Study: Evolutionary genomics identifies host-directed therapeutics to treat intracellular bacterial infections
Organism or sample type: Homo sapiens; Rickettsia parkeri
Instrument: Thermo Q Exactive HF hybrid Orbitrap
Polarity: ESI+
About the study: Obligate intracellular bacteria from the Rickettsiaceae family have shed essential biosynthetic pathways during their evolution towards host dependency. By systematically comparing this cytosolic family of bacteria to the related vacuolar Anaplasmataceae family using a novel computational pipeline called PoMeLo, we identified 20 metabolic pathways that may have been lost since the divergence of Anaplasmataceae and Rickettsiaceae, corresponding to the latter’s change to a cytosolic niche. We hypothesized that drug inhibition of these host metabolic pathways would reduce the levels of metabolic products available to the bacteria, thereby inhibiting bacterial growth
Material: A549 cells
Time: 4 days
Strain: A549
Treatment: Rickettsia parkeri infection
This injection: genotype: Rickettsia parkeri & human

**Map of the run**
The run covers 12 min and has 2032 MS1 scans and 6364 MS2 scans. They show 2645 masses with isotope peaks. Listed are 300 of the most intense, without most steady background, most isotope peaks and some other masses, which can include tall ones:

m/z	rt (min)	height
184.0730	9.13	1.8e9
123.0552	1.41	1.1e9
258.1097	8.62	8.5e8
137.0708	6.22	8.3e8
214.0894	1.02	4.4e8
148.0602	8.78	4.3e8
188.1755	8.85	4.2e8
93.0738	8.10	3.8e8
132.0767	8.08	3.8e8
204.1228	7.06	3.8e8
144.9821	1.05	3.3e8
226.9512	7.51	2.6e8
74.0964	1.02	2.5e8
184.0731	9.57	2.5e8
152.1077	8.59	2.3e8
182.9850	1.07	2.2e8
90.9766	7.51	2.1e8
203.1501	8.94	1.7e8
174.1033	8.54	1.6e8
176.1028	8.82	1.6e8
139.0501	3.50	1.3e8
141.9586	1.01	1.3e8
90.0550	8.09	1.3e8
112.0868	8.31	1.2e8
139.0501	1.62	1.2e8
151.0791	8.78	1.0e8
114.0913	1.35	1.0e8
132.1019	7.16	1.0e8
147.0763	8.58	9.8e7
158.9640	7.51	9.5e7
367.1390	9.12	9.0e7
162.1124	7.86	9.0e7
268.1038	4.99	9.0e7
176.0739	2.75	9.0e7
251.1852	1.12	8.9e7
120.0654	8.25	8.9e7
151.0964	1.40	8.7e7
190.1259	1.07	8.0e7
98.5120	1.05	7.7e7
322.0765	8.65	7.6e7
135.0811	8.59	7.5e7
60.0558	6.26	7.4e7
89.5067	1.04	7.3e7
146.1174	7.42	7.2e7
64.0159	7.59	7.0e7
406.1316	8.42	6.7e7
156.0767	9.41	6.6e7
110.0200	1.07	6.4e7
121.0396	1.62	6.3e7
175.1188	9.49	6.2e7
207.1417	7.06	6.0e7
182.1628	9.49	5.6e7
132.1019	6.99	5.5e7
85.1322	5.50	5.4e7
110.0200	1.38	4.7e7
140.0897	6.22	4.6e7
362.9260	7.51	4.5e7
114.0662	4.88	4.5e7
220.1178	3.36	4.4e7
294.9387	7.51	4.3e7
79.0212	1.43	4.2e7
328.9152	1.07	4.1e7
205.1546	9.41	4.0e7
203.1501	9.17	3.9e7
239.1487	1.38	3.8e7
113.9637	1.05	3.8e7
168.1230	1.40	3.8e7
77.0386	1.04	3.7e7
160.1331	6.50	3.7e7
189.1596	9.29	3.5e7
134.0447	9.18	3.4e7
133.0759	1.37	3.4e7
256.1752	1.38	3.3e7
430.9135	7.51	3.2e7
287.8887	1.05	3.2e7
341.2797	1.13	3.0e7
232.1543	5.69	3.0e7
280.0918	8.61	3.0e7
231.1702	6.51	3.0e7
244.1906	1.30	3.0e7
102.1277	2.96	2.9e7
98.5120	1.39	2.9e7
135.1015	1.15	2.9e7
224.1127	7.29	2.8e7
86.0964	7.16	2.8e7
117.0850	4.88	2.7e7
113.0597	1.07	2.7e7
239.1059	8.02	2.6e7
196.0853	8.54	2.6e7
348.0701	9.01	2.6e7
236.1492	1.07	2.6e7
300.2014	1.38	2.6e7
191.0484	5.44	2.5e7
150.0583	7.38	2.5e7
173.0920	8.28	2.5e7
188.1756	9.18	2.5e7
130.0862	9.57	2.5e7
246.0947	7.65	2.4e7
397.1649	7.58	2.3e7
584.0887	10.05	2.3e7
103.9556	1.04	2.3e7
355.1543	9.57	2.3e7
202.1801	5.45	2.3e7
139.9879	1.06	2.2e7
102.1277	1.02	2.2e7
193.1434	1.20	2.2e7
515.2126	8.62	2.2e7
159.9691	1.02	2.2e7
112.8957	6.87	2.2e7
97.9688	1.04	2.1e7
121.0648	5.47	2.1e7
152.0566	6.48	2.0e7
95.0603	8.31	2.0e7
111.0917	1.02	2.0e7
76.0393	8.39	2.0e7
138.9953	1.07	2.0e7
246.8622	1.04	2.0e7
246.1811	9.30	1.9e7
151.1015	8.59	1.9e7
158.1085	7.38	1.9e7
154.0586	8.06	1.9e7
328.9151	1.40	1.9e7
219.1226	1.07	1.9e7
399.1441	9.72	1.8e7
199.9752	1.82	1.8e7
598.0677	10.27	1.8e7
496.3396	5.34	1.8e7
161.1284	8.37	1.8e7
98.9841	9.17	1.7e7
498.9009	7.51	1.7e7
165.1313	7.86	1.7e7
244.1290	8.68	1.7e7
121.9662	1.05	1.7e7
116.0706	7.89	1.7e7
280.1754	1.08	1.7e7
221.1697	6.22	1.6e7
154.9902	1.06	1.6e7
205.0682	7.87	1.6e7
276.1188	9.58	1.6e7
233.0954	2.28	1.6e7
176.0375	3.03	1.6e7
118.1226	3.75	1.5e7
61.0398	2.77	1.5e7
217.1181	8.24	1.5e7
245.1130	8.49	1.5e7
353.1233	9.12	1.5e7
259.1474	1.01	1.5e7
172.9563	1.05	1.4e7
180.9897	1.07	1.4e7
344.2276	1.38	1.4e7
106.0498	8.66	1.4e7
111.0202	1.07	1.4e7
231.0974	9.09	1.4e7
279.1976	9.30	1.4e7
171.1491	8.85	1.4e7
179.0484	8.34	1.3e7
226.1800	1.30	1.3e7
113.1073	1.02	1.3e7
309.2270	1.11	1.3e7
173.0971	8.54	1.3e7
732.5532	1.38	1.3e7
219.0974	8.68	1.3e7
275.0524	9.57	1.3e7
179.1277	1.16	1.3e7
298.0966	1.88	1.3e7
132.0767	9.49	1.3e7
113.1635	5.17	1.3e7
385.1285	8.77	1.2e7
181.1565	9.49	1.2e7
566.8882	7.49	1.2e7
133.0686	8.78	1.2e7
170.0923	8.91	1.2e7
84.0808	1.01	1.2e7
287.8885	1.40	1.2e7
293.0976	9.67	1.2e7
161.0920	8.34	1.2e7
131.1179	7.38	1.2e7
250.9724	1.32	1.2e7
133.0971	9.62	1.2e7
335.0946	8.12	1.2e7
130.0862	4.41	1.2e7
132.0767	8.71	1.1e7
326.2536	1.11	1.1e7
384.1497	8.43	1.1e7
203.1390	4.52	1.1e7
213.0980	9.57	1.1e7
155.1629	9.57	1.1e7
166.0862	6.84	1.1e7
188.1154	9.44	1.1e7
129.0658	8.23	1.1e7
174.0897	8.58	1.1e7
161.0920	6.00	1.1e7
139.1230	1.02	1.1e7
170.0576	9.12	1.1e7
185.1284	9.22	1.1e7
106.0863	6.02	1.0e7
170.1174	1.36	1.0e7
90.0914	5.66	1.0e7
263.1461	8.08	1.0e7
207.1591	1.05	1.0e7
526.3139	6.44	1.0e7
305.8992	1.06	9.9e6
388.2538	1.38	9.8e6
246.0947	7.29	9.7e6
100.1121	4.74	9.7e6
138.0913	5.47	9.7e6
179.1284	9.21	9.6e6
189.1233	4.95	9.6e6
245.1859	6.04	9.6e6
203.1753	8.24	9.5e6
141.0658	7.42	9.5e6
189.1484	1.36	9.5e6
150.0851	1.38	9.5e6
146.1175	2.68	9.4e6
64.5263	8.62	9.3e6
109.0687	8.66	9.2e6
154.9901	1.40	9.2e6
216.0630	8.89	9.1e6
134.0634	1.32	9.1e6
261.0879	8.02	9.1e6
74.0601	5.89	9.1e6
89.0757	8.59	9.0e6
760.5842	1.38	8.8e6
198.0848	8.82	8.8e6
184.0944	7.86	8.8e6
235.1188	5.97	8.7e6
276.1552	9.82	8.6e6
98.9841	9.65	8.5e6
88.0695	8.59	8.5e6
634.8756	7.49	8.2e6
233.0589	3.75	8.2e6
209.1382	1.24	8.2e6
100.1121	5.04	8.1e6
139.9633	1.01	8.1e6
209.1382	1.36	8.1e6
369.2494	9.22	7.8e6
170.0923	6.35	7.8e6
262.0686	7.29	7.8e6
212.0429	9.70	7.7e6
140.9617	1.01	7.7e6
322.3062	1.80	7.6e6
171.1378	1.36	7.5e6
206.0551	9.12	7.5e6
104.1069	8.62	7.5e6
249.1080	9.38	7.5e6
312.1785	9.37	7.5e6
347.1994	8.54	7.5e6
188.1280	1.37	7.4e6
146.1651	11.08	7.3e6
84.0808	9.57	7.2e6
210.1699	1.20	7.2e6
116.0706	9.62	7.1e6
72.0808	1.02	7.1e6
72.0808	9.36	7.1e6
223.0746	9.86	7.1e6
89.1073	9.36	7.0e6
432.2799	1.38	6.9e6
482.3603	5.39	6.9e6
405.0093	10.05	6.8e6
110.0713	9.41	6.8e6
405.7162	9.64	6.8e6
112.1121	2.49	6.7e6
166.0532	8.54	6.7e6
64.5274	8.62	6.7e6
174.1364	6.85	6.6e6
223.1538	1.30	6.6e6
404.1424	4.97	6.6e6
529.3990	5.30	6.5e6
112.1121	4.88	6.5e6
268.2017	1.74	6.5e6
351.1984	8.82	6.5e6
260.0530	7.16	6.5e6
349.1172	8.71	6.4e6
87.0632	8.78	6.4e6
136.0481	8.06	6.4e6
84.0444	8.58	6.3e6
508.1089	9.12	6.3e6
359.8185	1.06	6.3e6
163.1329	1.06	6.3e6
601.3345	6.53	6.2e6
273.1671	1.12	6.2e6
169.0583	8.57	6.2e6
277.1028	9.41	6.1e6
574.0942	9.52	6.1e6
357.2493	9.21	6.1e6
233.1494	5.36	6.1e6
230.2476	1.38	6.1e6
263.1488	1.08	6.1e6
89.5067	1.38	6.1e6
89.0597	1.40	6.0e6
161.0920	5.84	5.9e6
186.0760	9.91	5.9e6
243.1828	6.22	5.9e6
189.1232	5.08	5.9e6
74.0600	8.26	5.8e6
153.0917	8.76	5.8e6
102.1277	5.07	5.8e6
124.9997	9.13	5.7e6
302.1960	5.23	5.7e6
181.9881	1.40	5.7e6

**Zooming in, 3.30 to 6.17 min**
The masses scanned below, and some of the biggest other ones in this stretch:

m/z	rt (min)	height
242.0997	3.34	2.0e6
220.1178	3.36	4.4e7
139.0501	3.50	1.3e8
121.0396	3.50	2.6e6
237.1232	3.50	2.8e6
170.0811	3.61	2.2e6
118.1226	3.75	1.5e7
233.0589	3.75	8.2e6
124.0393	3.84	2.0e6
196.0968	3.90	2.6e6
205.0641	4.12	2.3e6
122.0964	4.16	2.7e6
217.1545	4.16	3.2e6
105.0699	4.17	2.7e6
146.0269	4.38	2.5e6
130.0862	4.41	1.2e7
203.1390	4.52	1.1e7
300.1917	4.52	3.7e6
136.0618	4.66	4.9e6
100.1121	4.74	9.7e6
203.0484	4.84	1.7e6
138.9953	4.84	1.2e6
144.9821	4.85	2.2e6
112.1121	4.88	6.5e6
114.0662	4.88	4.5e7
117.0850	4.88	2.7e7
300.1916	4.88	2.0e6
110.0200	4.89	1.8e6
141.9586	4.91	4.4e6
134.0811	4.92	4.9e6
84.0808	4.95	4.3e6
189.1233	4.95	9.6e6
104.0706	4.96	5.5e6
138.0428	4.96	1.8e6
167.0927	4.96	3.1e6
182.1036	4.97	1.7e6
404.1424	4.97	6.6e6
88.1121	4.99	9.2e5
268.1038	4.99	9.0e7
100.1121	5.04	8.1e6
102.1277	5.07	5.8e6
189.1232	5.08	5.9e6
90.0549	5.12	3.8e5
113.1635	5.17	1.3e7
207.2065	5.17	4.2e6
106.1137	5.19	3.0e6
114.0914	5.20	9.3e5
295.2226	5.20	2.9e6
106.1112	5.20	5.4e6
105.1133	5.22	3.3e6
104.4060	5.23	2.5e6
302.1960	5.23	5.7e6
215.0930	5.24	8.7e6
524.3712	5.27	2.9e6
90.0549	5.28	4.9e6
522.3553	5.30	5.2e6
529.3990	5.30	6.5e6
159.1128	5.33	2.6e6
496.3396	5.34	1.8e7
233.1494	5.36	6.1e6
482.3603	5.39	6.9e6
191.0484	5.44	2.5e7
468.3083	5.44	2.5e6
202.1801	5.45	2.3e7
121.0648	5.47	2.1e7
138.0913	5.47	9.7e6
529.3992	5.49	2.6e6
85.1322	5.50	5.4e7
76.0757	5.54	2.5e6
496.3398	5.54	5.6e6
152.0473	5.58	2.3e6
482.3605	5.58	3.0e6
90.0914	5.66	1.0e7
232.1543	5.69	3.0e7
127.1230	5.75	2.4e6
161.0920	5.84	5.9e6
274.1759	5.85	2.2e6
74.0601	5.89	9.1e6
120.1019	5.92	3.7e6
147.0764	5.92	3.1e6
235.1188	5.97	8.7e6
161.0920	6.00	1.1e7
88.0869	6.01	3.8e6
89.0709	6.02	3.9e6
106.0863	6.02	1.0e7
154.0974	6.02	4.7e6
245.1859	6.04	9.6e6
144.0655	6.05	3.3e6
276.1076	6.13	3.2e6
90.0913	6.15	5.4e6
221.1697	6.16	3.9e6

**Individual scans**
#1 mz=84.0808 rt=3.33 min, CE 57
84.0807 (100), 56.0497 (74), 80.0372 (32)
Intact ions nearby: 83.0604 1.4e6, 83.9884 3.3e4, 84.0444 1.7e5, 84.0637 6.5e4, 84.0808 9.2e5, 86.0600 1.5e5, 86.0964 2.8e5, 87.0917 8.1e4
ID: Ion C5H10N+, likely [M+H]+ of C5H9N; structure open. This scan alone may not settle the call.
Structure candidates for C5H9N [M+H]+, most likely first: 29% Pentanenitrile, CCCCC#N | 3% 2-Methylbutyronitrile, CCC(C)C#N | 68% other
Fragment ions: 56.0497 = C3H6N+ (C2H4 lost) | 84.0807 = precursor

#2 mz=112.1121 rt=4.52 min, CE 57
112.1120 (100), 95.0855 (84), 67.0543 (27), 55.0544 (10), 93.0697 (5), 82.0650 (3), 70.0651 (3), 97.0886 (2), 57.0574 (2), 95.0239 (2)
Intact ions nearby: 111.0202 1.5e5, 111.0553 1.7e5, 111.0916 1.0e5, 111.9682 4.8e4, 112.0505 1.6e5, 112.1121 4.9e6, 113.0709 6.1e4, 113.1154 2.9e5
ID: The ion is C7H14N+.
Fragment ions: 55.0544 = C4H7+ (C3H7N lost) | 67.0543 = C5H7+ (C2H7N lost) | 95.0855 = C7H11+ (NH3 lost) | 112.1120 = precursor

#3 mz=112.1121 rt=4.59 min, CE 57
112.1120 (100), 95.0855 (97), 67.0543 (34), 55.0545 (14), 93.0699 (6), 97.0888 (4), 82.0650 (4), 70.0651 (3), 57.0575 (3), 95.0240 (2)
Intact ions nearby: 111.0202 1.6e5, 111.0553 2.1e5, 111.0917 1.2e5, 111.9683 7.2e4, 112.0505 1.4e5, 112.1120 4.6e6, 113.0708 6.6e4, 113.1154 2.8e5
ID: The ion is C7H14N+.
Fragment ions: 55.0545 = C4H7+ (C3H7N lost) | 67.0543 = C5H7+ (C2H7N lost) | 95.0855 = C7H11+ (NH3 lost) | 112.1120 = precursor

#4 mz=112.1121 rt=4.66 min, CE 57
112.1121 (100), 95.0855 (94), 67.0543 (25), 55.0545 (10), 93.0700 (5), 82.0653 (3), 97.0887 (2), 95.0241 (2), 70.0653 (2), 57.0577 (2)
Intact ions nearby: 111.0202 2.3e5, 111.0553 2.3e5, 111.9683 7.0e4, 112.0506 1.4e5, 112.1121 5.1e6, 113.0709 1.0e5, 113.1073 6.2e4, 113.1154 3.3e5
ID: The ion is C7H14N+.
Fragment ions: 55.0545 = C4H7+ (C3H7N lost) | 67.0543 = C5H7+ (C2H7N lost) | 95.0855 = C7H11+ (NH3 lost) | 112.1121 = precursor

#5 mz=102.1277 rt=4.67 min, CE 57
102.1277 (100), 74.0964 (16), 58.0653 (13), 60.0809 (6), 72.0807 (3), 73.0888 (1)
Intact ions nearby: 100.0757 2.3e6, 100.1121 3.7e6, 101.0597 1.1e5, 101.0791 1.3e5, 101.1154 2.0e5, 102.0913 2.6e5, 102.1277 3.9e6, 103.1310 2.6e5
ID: Ion C6H16N+, likely [M+H]+ of C6H15N; structure open. Likely class: Organonitrogen compounds.
Structure candidates for C6H15N [M+H]+, most likely first: 40% Triethylamine, CCN(CC)CC | 60% other
Fragment ions: 58.0653 = C3H8N+ (C3H8 lost) | 60.0809 = C3H10N+ (C3H6 lost) | 72.0807 = C4H10N+ (C2H6 lost) | 74.0964 = C4H12N+ (C2H4 lost) | 102.1277 = precursor

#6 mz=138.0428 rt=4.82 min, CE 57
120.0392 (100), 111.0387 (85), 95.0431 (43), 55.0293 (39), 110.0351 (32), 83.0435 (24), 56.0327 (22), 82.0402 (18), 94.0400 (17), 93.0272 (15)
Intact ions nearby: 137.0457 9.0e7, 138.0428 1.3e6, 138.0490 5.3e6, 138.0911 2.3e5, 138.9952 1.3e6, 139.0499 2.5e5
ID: By mass alone: 110.0351 C4H4N3O+, 94.0400 C4H4N3+, 82.0402 C3H4N3+, 55.0293 C2H3N2+. The spectrum may be mixed.

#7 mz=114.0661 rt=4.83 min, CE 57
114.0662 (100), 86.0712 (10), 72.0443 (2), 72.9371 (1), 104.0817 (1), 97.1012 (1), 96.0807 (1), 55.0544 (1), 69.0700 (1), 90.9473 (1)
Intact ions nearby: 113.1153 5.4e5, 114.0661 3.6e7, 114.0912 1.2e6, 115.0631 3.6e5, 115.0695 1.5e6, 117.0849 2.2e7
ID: Tentatively Creatinine, CN1CC(=O)NC1=N or a related isomer (C4H7N3O, [M+H]+). Likely class: Carboxylic acids and derivatives.
Structure candidates, most likely first: 26% Creatinine, CN1CC(=O)NC1=N as [M+H]+ | 7% Creatine, CN(CC(=O)O)C(=N)N as [M+H-H2O]+ | 67% other
Fragment ions: 72.0443 = C3H6NO+ (CH2N2 lost) | 86.0712 = C3H8N3+ (CO lost) | 114.0662 = precursor

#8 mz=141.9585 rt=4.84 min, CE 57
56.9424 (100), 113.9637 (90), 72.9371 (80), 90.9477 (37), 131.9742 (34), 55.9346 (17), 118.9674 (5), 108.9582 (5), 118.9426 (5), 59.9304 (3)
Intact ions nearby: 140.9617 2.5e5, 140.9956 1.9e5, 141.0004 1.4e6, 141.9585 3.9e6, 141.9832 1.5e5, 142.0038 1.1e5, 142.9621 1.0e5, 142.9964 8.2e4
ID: Likely inorganic or metal-containing ion.

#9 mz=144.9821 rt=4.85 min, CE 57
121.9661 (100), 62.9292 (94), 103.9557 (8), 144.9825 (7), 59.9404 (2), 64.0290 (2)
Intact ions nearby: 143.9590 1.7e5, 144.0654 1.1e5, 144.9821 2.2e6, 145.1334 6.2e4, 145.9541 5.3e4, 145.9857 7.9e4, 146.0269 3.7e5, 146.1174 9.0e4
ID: Likely inorganic or metal-containing ion.

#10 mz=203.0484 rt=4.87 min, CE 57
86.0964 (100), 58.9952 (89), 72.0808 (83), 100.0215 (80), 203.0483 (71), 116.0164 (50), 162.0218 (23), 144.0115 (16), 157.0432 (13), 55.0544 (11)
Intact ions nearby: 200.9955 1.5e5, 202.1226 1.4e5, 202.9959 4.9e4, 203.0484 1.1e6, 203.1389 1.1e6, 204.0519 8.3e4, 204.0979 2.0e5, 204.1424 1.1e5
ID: The ion is C7H11N2O3S+. Likely class: Carboxylic acids and derivatives. The spectrum may be mixed.
Structure candidates for C7H10N2O3S [M+H]+, most likely first: 18% CC1=NC(C(=O)NCC(=O)O)CS1 (in silico) | 82% other
Fragment ions: 55.0544 = C4H7+ (C3H4N2O3S lost) | 58.9952 = C2H3S+ (C5H8N2O3 lost) | 72.0808 = C4H10N+ (C3HNO3S lost) | 100.0215 = C4H6NS+ (C3H5NO3 lost) | 116.0164 = C4H6NOS+ (C3H5NO2 lost) | 144.0115 = C5H6NO2S+ (C2H5NO lost) | 157.0432 = C6H9N2OS+ (CH2O2 lost) | 162.0218 = C5H8NO3S+ (C2H3N lost) | 203.0483 = precursor

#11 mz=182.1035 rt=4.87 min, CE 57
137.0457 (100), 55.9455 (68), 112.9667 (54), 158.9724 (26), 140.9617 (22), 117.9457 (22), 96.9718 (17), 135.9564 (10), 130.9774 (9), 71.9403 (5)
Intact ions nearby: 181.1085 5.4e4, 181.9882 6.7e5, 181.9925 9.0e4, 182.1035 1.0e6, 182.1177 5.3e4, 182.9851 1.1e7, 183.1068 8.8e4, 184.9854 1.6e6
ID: Neutral losses: C2H7N to 137.0457. By mass alone: 137.0457 C5H5N4O+.

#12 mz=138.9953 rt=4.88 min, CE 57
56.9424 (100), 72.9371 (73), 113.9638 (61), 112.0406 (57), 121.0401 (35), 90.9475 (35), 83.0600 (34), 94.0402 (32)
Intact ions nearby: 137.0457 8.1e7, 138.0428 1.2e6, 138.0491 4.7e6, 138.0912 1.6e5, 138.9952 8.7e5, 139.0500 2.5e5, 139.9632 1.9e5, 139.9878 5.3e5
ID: Likely inorganic or metal-containing ion.

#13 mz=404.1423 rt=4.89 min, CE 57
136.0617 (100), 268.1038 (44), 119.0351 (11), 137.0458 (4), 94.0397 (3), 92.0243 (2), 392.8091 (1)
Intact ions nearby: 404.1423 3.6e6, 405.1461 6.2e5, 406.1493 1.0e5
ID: Formula candidates: C15H18N9O5+ 0.78. If right, neutral C15H17N9O5, [M+H]+. Under C15H18N9O5+: peaks explained: 268.1038 C10H14N5O4+, 137.0458 C5H5N4O+, 136.0617 C5H6N5+, 119.0351 C5H3N4+.

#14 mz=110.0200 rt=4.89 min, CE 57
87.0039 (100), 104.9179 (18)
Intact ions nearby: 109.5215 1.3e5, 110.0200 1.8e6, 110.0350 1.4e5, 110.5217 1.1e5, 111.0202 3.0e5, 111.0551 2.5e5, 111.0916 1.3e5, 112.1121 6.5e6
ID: Likely inorganic or metal-containing ion. This scan alone may not settle the call.

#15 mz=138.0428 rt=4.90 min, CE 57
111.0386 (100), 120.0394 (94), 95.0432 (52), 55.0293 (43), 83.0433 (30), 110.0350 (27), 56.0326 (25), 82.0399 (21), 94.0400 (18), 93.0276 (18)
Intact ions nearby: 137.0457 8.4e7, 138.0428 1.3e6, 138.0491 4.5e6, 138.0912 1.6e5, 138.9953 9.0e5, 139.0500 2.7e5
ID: By mass alone: 110.0350 C4H4N3O+, 94.0400 C4H4N3+, 82.0399 C3H4N3+, 55.0293 C2H3N2+. The spectrum may be mixed.

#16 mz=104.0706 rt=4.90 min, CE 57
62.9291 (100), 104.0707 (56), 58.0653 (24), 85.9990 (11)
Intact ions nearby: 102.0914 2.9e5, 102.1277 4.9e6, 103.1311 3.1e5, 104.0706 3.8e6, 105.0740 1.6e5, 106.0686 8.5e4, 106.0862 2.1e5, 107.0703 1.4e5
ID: The ion is C4H10NO2+. This scan alone may not settle the call. Some main peaks are unassigned, so the spectrum may be mixed.

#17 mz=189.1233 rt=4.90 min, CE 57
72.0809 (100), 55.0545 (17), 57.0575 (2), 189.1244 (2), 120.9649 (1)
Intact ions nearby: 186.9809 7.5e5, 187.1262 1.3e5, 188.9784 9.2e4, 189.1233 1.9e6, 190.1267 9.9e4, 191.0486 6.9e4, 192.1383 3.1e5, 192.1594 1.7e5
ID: Tentatively Val-L-Ala, CC(NC(=O)C(N)C(C)C)C(=O)O or a related isomer (C8H16N2O3, [M+H]+).
Fragment ions: 55.0545 = C4H7+ (C4H10N2O3 lost) | 72.0809 = C4H10N+ (C4H7NO3 lost) | 189.1244 = precursor

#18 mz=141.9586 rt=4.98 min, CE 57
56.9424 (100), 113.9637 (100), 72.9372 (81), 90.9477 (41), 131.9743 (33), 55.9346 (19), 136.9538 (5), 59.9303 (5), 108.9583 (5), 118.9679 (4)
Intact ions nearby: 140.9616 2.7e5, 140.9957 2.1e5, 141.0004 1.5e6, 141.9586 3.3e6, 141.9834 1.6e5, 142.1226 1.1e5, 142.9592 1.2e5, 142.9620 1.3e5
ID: Likely inorganic or metal-containing ion.

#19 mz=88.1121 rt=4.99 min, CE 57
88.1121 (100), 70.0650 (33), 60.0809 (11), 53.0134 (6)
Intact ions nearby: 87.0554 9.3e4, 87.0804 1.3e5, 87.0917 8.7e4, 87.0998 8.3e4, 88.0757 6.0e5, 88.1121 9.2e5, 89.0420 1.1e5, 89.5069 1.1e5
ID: The ion is C5H14N+. This scan alone may not settle the call.

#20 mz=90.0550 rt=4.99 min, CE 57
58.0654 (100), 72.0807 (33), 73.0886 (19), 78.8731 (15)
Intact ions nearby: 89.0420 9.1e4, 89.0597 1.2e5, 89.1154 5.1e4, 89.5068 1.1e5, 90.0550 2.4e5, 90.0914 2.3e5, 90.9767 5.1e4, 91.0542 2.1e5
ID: The ion is C3H8NO2+.

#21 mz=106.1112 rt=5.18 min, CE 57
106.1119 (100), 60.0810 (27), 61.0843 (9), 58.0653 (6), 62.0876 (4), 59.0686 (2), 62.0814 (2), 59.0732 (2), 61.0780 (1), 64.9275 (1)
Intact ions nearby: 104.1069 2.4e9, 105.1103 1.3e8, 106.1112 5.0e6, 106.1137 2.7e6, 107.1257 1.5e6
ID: By mass alone: 60.0810 C3H10N+.

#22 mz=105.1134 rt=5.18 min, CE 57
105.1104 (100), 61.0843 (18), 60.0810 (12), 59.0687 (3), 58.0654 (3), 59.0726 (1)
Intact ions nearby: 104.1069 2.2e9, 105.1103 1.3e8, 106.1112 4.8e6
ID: By mass alone: 60.0810 C3H10N+, 58.0654 C3H8N+. The spectrum may be mixed.

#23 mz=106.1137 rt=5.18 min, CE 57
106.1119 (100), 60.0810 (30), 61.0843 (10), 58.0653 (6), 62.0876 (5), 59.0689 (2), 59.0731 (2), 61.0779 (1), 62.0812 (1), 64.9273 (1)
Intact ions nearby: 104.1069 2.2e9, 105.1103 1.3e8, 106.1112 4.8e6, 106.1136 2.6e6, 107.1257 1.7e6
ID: Likely Choline, C[N+](C)(C)CCO (C5H14NO, [M]+). Likely class: Organonitrogen compounds. The selected precursor is its M+2 isotope peak.

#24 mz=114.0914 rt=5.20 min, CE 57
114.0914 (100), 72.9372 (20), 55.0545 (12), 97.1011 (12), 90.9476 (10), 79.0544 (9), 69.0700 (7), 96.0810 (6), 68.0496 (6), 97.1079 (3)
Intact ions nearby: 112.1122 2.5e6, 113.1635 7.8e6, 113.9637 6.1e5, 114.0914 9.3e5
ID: Ion C6H12NO+, likely [M+H]+ of C6H11NO; structure open.

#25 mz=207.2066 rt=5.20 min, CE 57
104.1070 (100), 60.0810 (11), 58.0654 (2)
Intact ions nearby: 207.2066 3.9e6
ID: Ion formula probably C10H27N2O2+.
Fragment ions: 60.0810 = C3H10N+ (C7H17NO2 lost) | 104.1070 = C5H14NO+ (C5H13NO lost)

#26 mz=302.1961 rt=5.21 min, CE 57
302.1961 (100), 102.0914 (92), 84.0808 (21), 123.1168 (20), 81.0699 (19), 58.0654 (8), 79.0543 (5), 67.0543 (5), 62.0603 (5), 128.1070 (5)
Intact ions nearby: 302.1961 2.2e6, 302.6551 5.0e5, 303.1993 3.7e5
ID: Tentatively CC1(C)CC(OC(=O)CCC(=O)O)CC(C)(C)N1CCO (C15H27NO5, [M+H]+).
Structure candidates for C15H27NO5 [M+H]+, most likely first: 63% CC1(C)CC(OC(=O)CCC(=O)O)CC(C)(C)N1CCO | 5% CC1(C)CC(O)CC(C)(C)N1CCOC(=O)CCC(=O)O | 4% CCON1C(C)(C)CC(OC(=O)CCC(=O)O)CC1(C)C | 3% CC(O)N1C(C)(C)CC(OC(=O)CCC(=O)O)CC1(C)C | 25% other
Fragment ions: 58.0654 = C3H8N+ | 62.0603 = C2H8NO+ | 67.0543 = C5H7+ | 79.0543 = C6H7+ | 81.0699 = C6H9+ | 84.0808 = C5H10N+ | 102.0914 = C5H12NO+ | 123.1168 = C9H15+ (C6H13NO5 lost) | 128.1070 = C7H14NO+ (C8H14O4 lost) | 302.1961 = precursor

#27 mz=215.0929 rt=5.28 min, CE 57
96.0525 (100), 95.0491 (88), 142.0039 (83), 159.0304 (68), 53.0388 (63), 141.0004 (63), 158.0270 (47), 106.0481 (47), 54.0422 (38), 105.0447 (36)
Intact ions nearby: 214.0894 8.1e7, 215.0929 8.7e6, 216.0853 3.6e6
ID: Neutral losses: C4H8 to 159.0304. By mass alone: 105.0447 C6H5N2+, 95.0491 C6H7O+, 53.0388 C4H5+.

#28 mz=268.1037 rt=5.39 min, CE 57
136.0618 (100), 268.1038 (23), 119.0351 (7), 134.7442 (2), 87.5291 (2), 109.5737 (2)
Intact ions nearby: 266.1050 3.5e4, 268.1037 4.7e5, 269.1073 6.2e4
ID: Tentatively Adenosine, Nc1ncnc2c1ncn2C1OC(CO)C(O)C1O or a related isomer (C10H13N5O4, [M+H]+).
Structure candidates for C10H13N5O4 [M+H]+, most likely first: 29% Adenosine, Nc1ncnc2c1ncn2C1OC(CO)C(O)C1O | 3% 5-[(6-aminopurin-9-yl)methyl]oxolane-2,3,4-triol, Nc1ncnc2c1ncn2CC1OC(O)C(O)C1O | 3% 4-(6-aminopurin-9-yl)-2-(hydroxymethyl)oxolane-3,4-diol, Nc1ncnc2c1ncn2C1(O)COC(CO)C1O | 65% other
Fragment ions: 119.0351 = C5H3N4+ (C5H11NO4 lost) | 136.0618 = C5H6N5+ (C5H8O4 lost) | 268.1038 = precursor

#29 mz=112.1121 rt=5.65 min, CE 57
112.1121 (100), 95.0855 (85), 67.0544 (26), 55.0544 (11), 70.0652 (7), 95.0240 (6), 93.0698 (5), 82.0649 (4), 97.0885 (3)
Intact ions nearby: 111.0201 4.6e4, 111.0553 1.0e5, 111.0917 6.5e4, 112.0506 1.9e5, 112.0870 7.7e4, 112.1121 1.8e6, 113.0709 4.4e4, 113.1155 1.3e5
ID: The ion is C7H14N+.
Fragment ions: 55.0544 = C4H7+ (C3H7N lost) | 67.0544 = C5H7+ (C2H7N lost) | 70.0652 = C4H8N+ (C3H6 lost) | 82.0649 = C5H8N+ (C2H6 lost) | 95.0855 = C7H11+ (NH3 lost) | 112.1121 = precursor

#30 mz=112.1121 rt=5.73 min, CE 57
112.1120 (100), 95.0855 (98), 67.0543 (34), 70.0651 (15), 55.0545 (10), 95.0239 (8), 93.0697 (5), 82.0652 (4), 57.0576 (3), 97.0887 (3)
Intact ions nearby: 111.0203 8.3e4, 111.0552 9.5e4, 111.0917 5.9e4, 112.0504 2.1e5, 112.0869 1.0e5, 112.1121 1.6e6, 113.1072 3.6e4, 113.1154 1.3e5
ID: The ion is C7H14N+.
Fragment ions: 55.0545 = C4H7+ (C3H7N lost) | 67.0543 = C5H7+ (C2H7N lost) | 70.0651 = C4H8N+ (C3H6 lost) | 82.0652 = C5H8N+ (C2H6 lost) | 95.0855 = C7H11+ (NH3 lost) | 112.1120 = precursor

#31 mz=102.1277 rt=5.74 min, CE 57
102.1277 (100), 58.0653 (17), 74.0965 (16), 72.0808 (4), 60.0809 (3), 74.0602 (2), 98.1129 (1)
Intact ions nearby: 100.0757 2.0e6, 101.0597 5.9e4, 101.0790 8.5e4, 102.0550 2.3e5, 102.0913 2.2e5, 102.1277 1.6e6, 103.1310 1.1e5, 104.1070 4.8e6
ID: The ion is C6H16N+. Likely class: Organonitrogen compounds.
Fragment ions: 58.0653 = C3H8N+ (C3H8 lost) | 60.0809 = C3H10N+ (C3H6 lost) | 72.0808 = C4H10N+ (C2H6 lost) | 74.0965 = C4H12N+ (C2H4 lost) | 102.1277 = precursor

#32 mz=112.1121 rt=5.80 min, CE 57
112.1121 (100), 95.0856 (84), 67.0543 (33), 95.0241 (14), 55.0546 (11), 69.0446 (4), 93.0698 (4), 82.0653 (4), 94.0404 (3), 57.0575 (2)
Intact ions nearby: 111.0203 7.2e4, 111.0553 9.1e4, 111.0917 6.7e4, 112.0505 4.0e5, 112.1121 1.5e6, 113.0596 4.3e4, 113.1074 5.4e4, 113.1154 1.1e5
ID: The ion is C7H14N+.
Fragment ions: 55.0546 = C4H7+ (C3H7N lost) | 67.0543 = C5H7+ (C2H7N lost) | 82.0653 = C5H8N+ (C2H6 lost) | 95.0856 = C7H11+ (NH3 lost) | 112.1121 = precursor

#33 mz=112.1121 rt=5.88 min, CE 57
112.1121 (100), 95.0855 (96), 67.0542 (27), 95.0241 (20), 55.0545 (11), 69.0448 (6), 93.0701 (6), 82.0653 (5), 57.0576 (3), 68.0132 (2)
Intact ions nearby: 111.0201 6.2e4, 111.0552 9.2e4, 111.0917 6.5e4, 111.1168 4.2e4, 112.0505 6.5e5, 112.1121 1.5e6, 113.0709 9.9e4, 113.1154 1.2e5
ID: The ion is C7H14N+.
Fragment ions: 55.0545 = C4H7+ (C3H7N lost) | 67.0542 = C5H7+ (C2H7N lost) | 82.0653 = C5H8N+ (C2H6 lost) | 95.0855 = C7H11+ (NH3 lost) | 112.1121 = precursor

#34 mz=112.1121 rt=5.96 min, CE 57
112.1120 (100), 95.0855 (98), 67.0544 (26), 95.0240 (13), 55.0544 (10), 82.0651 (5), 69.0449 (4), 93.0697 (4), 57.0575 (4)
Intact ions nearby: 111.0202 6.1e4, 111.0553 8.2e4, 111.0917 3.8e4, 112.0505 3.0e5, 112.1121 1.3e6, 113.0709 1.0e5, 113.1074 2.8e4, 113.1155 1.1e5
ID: The ion is C7H14N+.
Fragment ions: 55.0544 = C4H7+ (C3H7N lost) | 67.0544 = C5H7+ (C2H7N lost) | 82.0651 = C5H8N+ (C2H6 lost) | 95.0855 = C7H11+ (NH3 lost) | 112.1120 = precursor

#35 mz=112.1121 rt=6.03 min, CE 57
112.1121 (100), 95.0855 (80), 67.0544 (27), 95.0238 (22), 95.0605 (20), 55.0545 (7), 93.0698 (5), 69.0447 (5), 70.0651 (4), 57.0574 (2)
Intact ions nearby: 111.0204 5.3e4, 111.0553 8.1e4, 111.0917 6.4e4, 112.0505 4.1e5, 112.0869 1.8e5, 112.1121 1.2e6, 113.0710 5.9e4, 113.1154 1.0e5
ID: The ion is C7H14N+.
Fragment ions: 55.0545 = C4H7+ (C3H7N lost) | 67.0544 = C5H7+ (C2H7N lost) | 70.0651 = C4H8N+ (C3H6 lost) | 95.0855 = C7H11+ (NH3 lost) | 112.1121 = precursor

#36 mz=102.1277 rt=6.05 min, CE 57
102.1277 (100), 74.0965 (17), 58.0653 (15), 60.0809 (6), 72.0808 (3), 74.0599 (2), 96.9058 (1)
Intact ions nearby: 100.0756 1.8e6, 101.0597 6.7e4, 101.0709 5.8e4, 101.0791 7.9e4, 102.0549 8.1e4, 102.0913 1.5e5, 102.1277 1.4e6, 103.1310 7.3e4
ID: The ion is C6H16N+.
Fragment ions: 58.0653 = C3H8N+ (C3H8 lost) | 60.0809 = C3H10N+ (C3H6 lost) | 72.0808 = C4H10N+ (C2H6 lost) | 74.0965 = C4H12N+ (C2H4 lost) | 102.1277 = precursor

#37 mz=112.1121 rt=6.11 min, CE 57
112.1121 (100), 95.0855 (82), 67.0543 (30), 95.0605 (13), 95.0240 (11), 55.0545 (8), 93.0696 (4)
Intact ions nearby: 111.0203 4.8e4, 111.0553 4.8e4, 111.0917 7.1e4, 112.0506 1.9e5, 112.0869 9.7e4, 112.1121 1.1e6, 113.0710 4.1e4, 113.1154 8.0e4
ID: The ion is C7H14N+.
Fragment ions: 55.0545 = C4H7+ (C3H7N lost) | 67.0543 = C5H7+ (C2H7N lost) | 95.0855 = C7H11+ (NH3 lost) | 112.1121 = precursor

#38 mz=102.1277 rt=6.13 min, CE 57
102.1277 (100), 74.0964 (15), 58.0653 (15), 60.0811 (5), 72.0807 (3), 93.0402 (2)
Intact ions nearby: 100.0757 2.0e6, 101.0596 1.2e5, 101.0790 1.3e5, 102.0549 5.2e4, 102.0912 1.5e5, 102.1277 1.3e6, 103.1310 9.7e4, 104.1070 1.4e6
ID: The ion is C6H16N+.
Fragment ions: 58.0653 = C3H8N+ (C3H8 lost) | 60.0811 = C3H10N+ (C3H6 lost) | 72.0807 = C4H10N+ (C2H6 lost) | 74.0964 = C4H12N+ (C2H4 lost) | 102.1277 = precursor

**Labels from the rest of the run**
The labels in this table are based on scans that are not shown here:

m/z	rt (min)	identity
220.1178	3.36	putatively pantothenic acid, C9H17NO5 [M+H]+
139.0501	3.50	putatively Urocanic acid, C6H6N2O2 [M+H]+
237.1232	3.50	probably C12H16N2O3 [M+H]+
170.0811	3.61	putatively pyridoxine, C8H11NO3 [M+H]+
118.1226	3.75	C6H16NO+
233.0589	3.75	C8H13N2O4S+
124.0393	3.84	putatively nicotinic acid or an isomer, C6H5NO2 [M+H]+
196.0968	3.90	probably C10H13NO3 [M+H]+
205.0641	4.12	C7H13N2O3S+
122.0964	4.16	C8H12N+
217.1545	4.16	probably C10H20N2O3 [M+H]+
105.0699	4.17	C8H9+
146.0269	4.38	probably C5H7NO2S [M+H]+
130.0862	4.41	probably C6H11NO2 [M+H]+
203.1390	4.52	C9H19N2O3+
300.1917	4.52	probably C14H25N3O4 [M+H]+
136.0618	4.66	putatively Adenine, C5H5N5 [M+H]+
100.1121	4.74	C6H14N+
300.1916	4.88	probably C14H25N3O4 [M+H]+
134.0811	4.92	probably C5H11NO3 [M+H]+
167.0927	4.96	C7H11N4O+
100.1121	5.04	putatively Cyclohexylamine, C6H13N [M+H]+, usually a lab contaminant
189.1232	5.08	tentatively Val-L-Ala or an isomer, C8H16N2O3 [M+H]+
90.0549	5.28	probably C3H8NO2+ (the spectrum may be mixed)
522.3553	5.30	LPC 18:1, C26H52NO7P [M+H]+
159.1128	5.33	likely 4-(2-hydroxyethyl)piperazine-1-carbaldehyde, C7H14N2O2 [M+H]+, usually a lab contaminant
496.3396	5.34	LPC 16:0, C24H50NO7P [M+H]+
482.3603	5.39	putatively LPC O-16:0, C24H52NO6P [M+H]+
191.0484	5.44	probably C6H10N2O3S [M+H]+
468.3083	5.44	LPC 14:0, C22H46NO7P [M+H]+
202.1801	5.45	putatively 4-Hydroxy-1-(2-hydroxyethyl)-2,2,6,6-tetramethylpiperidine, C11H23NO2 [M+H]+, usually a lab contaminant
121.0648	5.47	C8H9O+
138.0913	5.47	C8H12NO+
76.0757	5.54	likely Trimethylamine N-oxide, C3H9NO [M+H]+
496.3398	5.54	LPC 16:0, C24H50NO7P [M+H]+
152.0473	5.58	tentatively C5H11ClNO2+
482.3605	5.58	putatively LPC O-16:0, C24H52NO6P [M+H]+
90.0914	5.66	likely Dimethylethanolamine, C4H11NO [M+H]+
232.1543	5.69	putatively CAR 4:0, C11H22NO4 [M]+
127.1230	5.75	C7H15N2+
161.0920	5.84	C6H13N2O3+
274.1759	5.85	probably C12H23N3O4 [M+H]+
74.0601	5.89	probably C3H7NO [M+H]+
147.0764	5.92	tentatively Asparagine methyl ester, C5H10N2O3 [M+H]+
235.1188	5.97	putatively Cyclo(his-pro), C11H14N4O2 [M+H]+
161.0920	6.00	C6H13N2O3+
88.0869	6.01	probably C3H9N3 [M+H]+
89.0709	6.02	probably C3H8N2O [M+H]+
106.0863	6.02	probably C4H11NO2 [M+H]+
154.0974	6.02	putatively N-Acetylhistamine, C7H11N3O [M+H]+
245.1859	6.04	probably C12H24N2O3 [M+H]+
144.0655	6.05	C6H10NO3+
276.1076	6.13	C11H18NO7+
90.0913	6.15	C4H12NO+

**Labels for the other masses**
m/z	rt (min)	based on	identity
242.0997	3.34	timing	probably [M+Na]+ of the molecule that gives 220.1178 (putatively pantothenic acid)
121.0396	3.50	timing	probably [M+H-H2O]+ of the molecule that gives 139.0501 (putatively Urocanic acid)
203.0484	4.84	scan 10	C7H11N2O3S+ (the spectrum may be mixed)
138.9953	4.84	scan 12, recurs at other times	probably an inorganic or metal-containing ion (perhaps background, or a peak's tail)
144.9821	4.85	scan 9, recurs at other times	probably an inorganic or metal-containing ion (perhaps background, or a peak's tail)
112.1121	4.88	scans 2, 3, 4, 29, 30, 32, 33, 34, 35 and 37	C7H14N+
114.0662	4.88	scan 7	tentatively Creatinine or an isomer, C4H7N3O [M+H]+
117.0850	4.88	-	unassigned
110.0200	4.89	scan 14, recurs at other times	probably an inorganic or metal-containing ion (perhaps background, or a peak's tail)
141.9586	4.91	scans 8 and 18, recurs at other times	probably an inorganic or metal-containing ion (perhaps background, or a peak's tail)
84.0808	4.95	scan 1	probably C5H9N [M+H]+
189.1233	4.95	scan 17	tentatively Val-L-Ala or an isomer, C8H16N2O3 [M+H]+
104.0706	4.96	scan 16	probably C4H10NO2+ (the spectrum may be mixed)
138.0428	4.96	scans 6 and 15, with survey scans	probably an isotope peak of 137.0457
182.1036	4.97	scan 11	unassigned
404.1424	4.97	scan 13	unassigned
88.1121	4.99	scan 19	probably C5H14N+
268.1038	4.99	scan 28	tentatively Adenosine or an isomer, C10H13N5O4 [M+H]+
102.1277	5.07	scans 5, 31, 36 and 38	probably C6H15N [M+H]+
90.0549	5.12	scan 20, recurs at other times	probably C3H8NO2+ (perhaps background, or a peak's tail)
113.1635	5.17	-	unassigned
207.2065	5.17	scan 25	tentatively C10H27N2O2+
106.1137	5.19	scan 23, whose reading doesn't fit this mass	unassigned
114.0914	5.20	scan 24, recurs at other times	probably C6H11NO [M+H]+ (perhaps background, or a peak's tail)
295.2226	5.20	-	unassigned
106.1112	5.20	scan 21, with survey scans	probably an isotope peak of 104.1068
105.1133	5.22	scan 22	unassigned
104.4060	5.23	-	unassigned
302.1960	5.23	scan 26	tentatively CC1(C)CC(OC(=O)CCC(=O)O)CC(C)(C)N1CCO, C15H27NO5 [M+H]+, usually a lab contaminant
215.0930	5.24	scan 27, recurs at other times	unassigned (perhaps background, or a peak's tail)
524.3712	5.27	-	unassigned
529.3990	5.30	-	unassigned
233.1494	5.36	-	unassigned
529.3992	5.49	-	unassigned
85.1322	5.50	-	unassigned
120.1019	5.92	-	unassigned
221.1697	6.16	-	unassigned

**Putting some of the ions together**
- At 3.36 min, 2 masses probably come from one molecule, putatively pantothenic acid (C9H17NO5): 220.1178 [M+H]+ and 242.0997 [M+Na]+.
- At 3.50 min, 2 masses probably come from one molecule, putatively Urocanic acid (C6H6N2O2): 139.0501 [M+H]+ and 121.0396 [M+H-H2O]+.